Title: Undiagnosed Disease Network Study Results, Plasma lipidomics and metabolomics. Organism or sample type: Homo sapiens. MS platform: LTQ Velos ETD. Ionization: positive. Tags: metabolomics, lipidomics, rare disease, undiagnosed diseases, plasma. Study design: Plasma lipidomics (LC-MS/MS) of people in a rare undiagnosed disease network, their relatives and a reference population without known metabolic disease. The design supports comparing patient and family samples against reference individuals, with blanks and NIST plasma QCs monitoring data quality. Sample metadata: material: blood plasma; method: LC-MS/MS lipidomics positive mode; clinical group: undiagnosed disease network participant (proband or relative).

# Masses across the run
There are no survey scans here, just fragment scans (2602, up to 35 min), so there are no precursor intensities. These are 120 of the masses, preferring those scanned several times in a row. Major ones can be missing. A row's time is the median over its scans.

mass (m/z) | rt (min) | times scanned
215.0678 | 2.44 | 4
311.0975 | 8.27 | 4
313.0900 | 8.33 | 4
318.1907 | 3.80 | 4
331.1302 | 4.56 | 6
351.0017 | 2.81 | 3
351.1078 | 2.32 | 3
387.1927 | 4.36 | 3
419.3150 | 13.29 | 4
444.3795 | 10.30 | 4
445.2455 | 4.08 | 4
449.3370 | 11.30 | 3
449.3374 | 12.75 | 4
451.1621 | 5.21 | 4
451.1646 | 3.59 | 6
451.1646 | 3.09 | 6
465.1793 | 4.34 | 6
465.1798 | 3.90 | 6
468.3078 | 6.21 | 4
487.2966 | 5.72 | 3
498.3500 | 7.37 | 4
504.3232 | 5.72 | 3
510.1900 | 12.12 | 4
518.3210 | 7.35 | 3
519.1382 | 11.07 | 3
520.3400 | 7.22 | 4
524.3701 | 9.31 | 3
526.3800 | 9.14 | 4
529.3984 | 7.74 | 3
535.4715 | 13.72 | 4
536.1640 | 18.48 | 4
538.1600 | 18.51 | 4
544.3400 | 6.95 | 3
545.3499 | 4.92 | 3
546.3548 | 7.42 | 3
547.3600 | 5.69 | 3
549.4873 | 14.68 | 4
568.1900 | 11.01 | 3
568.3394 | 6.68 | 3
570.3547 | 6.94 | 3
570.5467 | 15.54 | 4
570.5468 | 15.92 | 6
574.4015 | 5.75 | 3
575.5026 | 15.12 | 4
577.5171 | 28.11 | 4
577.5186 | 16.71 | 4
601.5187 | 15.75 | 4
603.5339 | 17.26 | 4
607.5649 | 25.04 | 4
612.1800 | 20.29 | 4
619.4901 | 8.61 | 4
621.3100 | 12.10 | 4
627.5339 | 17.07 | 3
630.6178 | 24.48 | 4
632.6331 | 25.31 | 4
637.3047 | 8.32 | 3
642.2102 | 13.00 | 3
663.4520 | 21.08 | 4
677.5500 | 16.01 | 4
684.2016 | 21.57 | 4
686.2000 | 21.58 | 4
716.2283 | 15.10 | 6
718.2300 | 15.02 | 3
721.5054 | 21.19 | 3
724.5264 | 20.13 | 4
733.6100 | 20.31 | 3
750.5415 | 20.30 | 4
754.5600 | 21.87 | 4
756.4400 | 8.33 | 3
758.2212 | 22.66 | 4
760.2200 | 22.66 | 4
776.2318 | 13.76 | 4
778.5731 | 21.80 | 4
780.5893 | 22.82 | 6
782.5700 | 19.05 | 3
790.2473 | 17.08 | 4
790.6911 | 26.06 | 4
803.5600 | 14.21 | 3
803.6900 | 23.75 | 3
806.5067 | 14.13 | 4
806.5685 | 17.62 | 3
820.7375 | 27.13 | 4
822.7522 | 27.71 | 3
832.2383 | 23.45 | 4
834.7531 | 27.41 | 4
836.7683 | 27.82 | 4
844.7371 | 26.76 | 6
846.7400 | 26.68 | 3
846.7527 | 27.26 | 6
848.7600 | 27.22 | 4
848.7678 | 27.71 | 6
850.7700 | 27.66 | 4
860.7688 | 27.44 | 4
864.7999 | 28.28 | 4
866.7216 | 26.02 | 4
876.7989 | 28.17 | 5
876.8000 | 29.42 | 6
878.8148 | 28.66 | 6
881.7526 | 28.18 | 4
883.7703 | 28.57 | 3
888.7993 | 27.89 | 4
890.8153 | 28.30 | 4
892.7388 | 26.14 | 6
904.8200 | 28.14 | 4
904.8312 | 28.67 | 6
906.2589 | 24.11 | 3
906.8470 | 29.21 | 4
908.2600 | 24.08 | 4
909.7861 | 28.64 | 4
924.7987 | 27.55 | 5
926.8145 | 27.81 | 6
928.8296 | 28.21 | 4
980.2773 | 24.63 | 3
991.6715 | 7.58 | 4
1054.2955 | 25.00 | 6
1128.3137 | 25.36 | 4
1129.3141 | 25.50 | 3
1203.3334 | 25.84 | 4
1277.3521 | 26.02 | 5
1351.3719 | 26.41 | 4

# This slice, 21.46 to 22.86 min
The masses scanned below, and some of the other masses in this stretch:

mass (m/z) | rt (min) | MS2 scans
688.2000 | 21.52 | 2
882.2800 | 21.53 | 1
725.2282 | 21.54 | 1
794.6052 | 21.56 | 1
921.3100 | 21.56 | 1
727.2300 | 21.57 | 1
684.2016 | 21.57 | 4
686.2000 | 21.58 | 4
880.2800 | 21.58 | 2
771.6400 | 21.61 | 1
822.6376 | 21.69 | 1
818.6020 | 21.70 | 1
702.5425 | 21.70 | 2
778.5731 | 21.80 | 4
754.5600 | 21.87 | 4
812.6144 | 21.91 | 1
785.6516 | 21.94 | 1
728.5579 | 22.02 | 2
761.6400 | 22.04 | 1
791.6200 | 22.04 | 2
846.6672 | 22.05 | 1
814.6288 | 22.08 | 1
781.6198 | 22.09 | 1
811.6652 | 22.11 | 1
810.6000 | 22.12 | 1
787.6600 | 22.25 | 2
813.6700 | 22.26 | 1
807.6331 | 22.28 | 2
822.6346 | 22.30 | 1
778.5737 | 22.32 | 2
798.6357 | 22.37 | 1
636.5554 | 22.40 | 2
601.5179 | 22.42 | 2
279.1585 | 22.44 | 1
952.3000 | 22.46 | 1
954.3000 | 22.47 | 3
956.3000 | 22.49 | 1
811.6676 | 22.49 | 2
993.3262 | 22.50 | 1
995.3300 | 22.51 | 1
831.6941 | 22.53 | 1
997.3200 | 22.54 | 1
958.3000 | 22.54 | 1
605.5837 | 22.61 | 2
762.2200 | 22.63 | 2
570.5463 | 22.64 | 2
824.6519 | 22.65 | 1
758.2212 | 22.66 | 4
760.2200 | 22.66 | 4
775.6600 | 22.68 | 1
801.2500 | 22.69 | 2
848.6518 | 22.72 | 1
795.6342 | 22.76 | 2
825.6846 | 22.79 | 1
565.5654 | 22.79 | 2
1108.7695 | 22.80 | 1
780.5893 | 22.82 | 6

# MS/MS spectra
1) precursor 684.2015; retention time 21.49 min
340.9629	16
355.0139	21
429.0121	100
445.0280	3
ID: Likely siloxane background ion. This scan alone may not settle the call. Estimated probability 0.93.

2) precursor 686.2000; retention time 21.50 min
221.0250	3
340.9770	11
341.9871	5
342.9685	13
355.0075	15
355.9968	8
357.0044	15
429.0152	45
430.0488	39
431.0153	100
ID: Likely siloxane background ion. This scan alone may not settle the call. Estimated probability 0.93.

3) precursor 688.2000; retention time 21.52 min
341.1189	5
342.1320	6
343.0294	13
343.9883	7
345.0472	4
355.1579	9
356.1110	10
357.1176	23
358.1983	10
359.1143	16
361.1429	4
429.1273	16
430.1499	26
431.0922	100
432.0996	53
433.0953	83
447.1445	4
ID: Tentative formulas, best first: C36H34NO13+ 0.27.

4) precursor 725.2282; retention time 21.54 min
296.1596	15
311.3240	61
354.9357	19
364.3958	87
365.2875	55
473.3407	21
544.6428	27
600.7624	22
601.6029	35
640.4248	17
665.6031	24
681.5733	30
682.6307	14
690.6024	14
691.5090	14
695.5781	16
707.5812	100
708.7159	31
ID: Best ion formula, uncertain: C33H41O18+. This scan alone may not settle the call. Some main peaks are unassigned, so the spectrum may be mixed.

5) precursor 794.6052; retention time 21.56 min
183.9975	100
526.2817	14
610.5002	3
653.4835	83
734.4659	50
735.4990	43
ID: Best ion formula, uncertain: C46H85NO7P+. Some main peaks are unassigned, so the spectrum may be mixed.

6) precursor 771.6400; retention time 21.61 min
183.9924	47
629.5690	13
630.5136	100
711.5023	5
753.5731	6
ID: Best ion formula, uncertain: C44H88N2O6P+. This scan alone may not settle the call.

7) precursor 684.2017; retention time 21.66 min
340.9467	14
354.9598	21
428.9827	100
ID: Likely siloxane background ion. This scan alone may not settle the call. Estimated probability 0.93.

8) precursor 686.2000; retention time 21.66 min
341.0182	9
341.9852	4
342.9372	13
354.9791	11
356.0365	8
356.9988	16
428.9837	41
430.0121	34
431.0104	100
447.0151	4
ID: Likely siloxane background ion. This scan alone may not settle the call. Estimated probability 0.93.

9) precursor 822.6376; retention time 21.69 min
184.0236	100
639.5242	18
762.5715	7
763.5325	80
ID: Best ion formula, uncertain: C48H89NO7P+. This scan alone may not settle the call.

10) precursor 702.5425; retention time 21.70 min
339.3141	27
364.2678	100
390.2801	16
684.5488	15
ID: Ion formula C39H77NO7P+; adduct and structure open. This scan alone may not settle the call.

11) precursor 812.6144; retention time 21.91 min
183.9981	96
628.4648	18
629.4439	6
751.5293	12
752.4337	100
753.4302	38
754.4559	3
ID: Ion formula C46H87NO8P+; adduct and structure open. This scan alone may not settle the call. Some main peaks are unassigned, so the spectrum may be mixed.

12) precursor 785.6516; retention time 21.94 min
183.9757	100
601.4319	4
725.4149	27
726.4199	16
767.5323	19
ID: Best ion formula, uncertain: C45H90N2O6P+. This scan alone may not settle the call.

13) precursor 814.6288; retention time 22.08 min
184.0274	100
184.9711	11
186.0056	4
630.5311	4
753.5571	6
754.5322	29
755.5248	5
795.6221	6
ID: Best ion formula, uncertain: C46H89NO8P+. This scan alone may not settle the call.

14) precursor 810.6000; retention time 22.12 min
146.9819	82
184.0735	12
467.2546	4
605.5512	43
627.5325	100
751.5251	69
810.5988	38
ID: Best ion formula, uncertain: C44H86NNaO8P+. This scan alone may not settle the call. Estimated probability 0.78.
Peak assignments: 810.5988 = C44H86NNaO8P+ (precursor); 751.5251 = C41H77NaO8P+; 605.5512 = C39H73O4+; 467.2546 = C23H41NaO6P+; 146.9819 = C2H5NaO4P+

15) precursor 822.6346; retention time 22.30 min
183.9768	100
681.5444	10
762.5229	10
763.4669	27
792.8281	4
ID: C48H89NO7P+; most likely C48H88NO7P as [M+H]+. No structure assigned. This scan alone may not settle the call. Estimated probability 0.75.
Peak assignments: 681.5444 = C40H76NO5P+•

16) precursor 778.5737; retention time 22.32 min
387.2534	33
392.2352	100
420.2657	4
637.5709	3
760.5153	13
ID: Ion formula C45H81NO7P+; adduct and structure open. Estimated probability 0.94. Class: Glycerophospholipids. This scan alone may not settle the call.
Peak assignments: 420.2657 = C24H39NO3P+; 392.2352 = C22H35NO3P+; 387.2534 = C24H35O4+

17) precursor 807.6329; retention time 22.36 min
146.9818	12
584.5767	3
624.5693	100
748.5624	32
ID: Tentatively the lipid SM 40:2;O2 (C45H89N2O6P, [M+Na]+). Estimated probability 0.51.
Peak assignments: 748.5624 = C42H80NNaO6P+; 146.9818 = C2H5NaO4P+

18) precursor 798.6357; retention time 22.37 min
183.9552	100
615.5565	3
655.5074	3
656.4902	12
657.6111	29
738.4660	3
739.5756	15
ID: Best ion formula, uncertain: C46H89NO7P+. This scan alone may not settle the call. Estimated probability 0.79.

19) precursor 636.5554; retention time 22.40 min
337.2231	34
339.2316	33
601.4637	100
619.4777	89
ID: Best ion formula, uncertain: C39H74NO5+. This scan alone may not settle the call. Some main peaks are unassigned, so the spectrum may be mixed.

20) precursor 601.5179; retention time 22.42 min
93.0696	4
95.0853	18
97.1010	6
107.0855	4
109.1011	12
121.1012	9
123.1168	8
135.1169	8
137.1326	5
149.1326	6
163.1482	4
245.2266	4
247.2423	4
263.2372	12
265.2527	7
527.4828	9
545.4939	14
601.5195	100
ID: Best ion formula, uncertain: C39H69O4+. Estimated probability 0.85.
Peak assignments: 601.5195 = C39H69O4+ (precursor); 545.4939 = C36H65O3+; 527.4828 = C36H63O2+; 265.2527 = C18H33O+; 263.2372 = C18H31O+; 247.2423 = C18H31+; 245.2266 = C18H29+; 163.1482 = C12H19+; 149.1326 = C11H17+; 137.1326 = C10H17+; 135.1169 = C10H15+; 123.1168 = C9H15+; 121.1012 = C9H13+; 109.1011 = C8H13+; 107.0855 = C8H11+; 97.1010 = C7H13+; 95.0853 = C7H11+; 93.0696 = C7H9+

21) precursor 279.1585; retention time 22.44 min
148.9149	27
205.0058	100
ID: Best ion formula, uncertain: C16H23O4+. Some main peaks are unassigned, so the spectrum may be mixed.

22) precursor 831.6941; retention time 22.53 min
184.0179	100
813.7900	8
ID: Best ion formula, uncertain: C47H96N2O7P+. This scan alone may not settle the call.

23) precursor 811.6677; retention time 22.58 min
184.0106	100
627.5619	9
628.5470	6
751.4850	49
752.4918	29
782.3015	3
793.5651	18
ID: Best ion formula, uncertain: C47H92N2O6P+. This scan alone may not settle the call.

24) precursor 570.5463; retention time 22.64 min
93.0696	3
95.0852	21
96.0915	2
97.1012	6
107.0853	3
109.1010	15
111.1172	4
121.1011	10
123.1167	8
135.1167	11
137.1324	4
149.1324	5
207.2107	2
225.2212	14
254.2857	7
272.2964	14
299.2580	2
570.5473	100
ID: Best ion formula, uncertain: C35H72NO4+. This scan alone may not settle the call. Estimated probability 0.72.
Peak assignments: 570.5473 = C35H72NO4+ (precursor); 299.2580 = C18H35O3+; 225.2212 = C15H29O+; 207.2107 = C15H27+; 149.1324 = C11H17+; 137.1324 = C10H17+; 135.1167 = C10H15+; 123.1167 = C9H15+; 121.1011 = C9H13+; 111.1172 = C8H15+; 109.1010 = C8H13+; 107.0853 = C8H11+; 97.1012 = C7H13+; 95.0852 = C7H11+; 93.0696 = C7H9+

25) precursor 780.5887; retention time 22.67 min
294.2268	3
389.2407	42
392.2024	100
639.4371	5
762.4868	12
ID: Best ion formula, uncertain: C45H83NO7P+.

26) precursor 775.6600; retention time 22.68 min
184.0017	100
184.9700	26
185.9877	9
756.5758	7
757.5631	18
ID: Best ion formula, uncertain: C44H90N2O6P+. The selected precursor is its M+2 isotope peak.

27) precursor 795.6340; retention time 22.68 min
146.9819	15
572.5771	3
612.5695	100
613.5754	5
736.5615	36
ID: C44H89N2NaO6P+; most likely C44H89N2O6P as [M+Na]+. No structure assigned. Estimated probability 0.78. Class: Sphingolipids.
Peak assignments: 736.5615 = C41H80NNaO6P+; 146.9819 = C2H5NaO4P+

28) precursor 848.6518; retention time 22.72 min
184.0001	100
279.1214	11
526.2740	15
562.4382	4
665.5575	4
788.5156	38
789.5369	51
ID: Ion formula C50H91NO7P+; adduct and structure open. This scan alone may not settle the call.

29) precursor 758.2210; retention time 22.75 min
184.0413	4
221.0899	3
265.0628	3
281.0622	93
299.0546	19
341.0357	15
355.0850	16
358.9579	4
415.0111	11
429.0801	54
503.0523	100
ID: Likely siloxane background ion. This scan alone may not settle the call. Estimated probability 0.93.

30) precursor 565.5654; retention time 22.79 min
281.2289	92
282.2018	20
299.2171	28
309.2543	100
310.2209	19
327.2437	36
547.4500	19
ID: Ion formula C36H73N2O2+; adduct and structure open. This scan alone may not settle the call.

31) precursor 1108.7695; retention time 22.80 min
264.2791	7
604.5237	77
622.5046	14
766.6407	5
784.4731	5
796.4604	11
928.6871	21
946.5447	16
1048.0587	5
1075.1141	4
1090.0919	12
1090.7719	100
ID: Best ion formula, uncertain: C58H110NO18+.

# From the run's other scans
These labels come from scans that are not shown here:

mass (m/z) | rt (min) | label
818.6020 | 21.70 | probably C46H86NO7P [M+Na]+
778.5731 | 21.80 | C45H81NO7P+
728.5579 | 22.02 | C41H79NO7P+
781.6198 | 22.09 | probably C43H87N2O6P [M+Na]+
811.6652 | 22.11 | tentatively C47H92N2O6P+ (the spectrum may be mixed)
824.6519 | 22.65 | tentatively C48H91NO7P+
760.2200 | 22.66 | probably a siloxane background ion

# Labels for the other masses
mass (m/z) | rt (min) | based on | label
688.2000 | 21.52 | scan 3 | unassigned
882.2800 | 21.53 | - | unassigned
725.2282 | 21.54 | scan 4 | tentatively C33H41O18+ (the spectrum may be mixed)
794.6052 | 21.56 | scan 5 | tentatively C46H85NO7P+ (the spectrum may be mixed)
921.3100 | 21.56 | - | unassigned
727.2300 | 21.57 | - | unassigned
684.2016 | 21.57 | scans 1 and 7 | probably a siloxane background ion
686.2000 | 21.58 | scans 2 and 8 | probably a siloxane background ion
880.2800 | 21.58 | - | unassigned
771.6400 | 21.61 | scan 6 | tentatively C44H88N2O6P+
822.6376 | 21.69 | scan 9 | tentatively C48H89NO7P+
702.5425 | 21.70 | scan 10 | probably C39H77NO7P+
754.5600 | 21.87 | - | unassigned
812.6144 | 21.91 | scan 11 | probably C46H87NO8P+ (the spectrum may be mixed)
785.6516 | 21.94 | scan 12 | tentatively C45H90N2O6P+
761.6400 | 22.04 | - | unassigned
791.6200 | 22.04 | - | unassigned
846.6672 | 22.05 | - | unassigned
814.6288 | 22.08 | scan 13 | tentatively C46H89NO8P+
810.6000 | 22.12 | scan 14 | tentatively C44H86NNaO8P+
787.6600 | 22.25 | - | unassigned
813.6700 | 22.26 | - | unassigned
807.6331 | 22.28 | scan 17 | tentatively SM 40:2;O2, C45H89N2O6P [M+Na]+
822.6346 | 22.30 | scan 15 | probably C48H88NO7P [M+H]+
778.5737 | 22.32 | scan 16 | probably C45H81NO7P+
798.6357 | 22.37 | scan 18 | tentatively C46H89NO7P+
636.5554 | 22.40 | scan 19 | tentatively C39H74NO5+ (the spectrum may be mixed)
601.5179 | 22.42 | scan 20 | tentatively C39H69O4+
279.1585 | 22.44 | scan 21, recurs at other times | tentatively C16H23O4+ (the spectrum may be mixed) (perhaps background, or a peak's tail)
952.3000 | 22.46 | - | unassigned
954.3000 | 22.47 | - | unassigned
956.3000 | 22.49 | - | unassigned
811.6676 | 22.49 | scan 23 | tentatively C47H92N2O6P+
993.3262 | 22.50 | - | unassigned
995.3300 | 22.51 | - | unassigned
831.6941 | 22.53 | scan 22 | tentatively C47H96N2O7P+
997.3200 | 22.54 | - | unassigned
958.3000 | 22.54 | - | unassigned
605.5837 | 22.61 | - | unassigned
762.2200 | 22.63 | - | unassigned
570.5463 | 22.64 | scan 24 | tentatively C35H72NO4+
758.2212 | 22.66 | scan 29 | probably a siloxane background ion
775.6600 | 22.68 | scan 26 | perhaps an isotope peak of C44H90N2O6P+
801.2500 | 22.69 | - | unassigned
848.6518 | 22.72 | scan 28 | probably C50H91NO7P+
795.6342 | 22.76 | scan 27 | probably C44H89N2O6P [M+Na]+
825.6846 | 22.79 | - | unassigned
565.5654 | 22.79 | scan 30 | probably C36H73N2O2+
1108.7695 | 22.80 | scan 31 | tentatively C58H110NO18+
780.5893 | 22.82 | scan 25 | tentatively C45H83NO7P+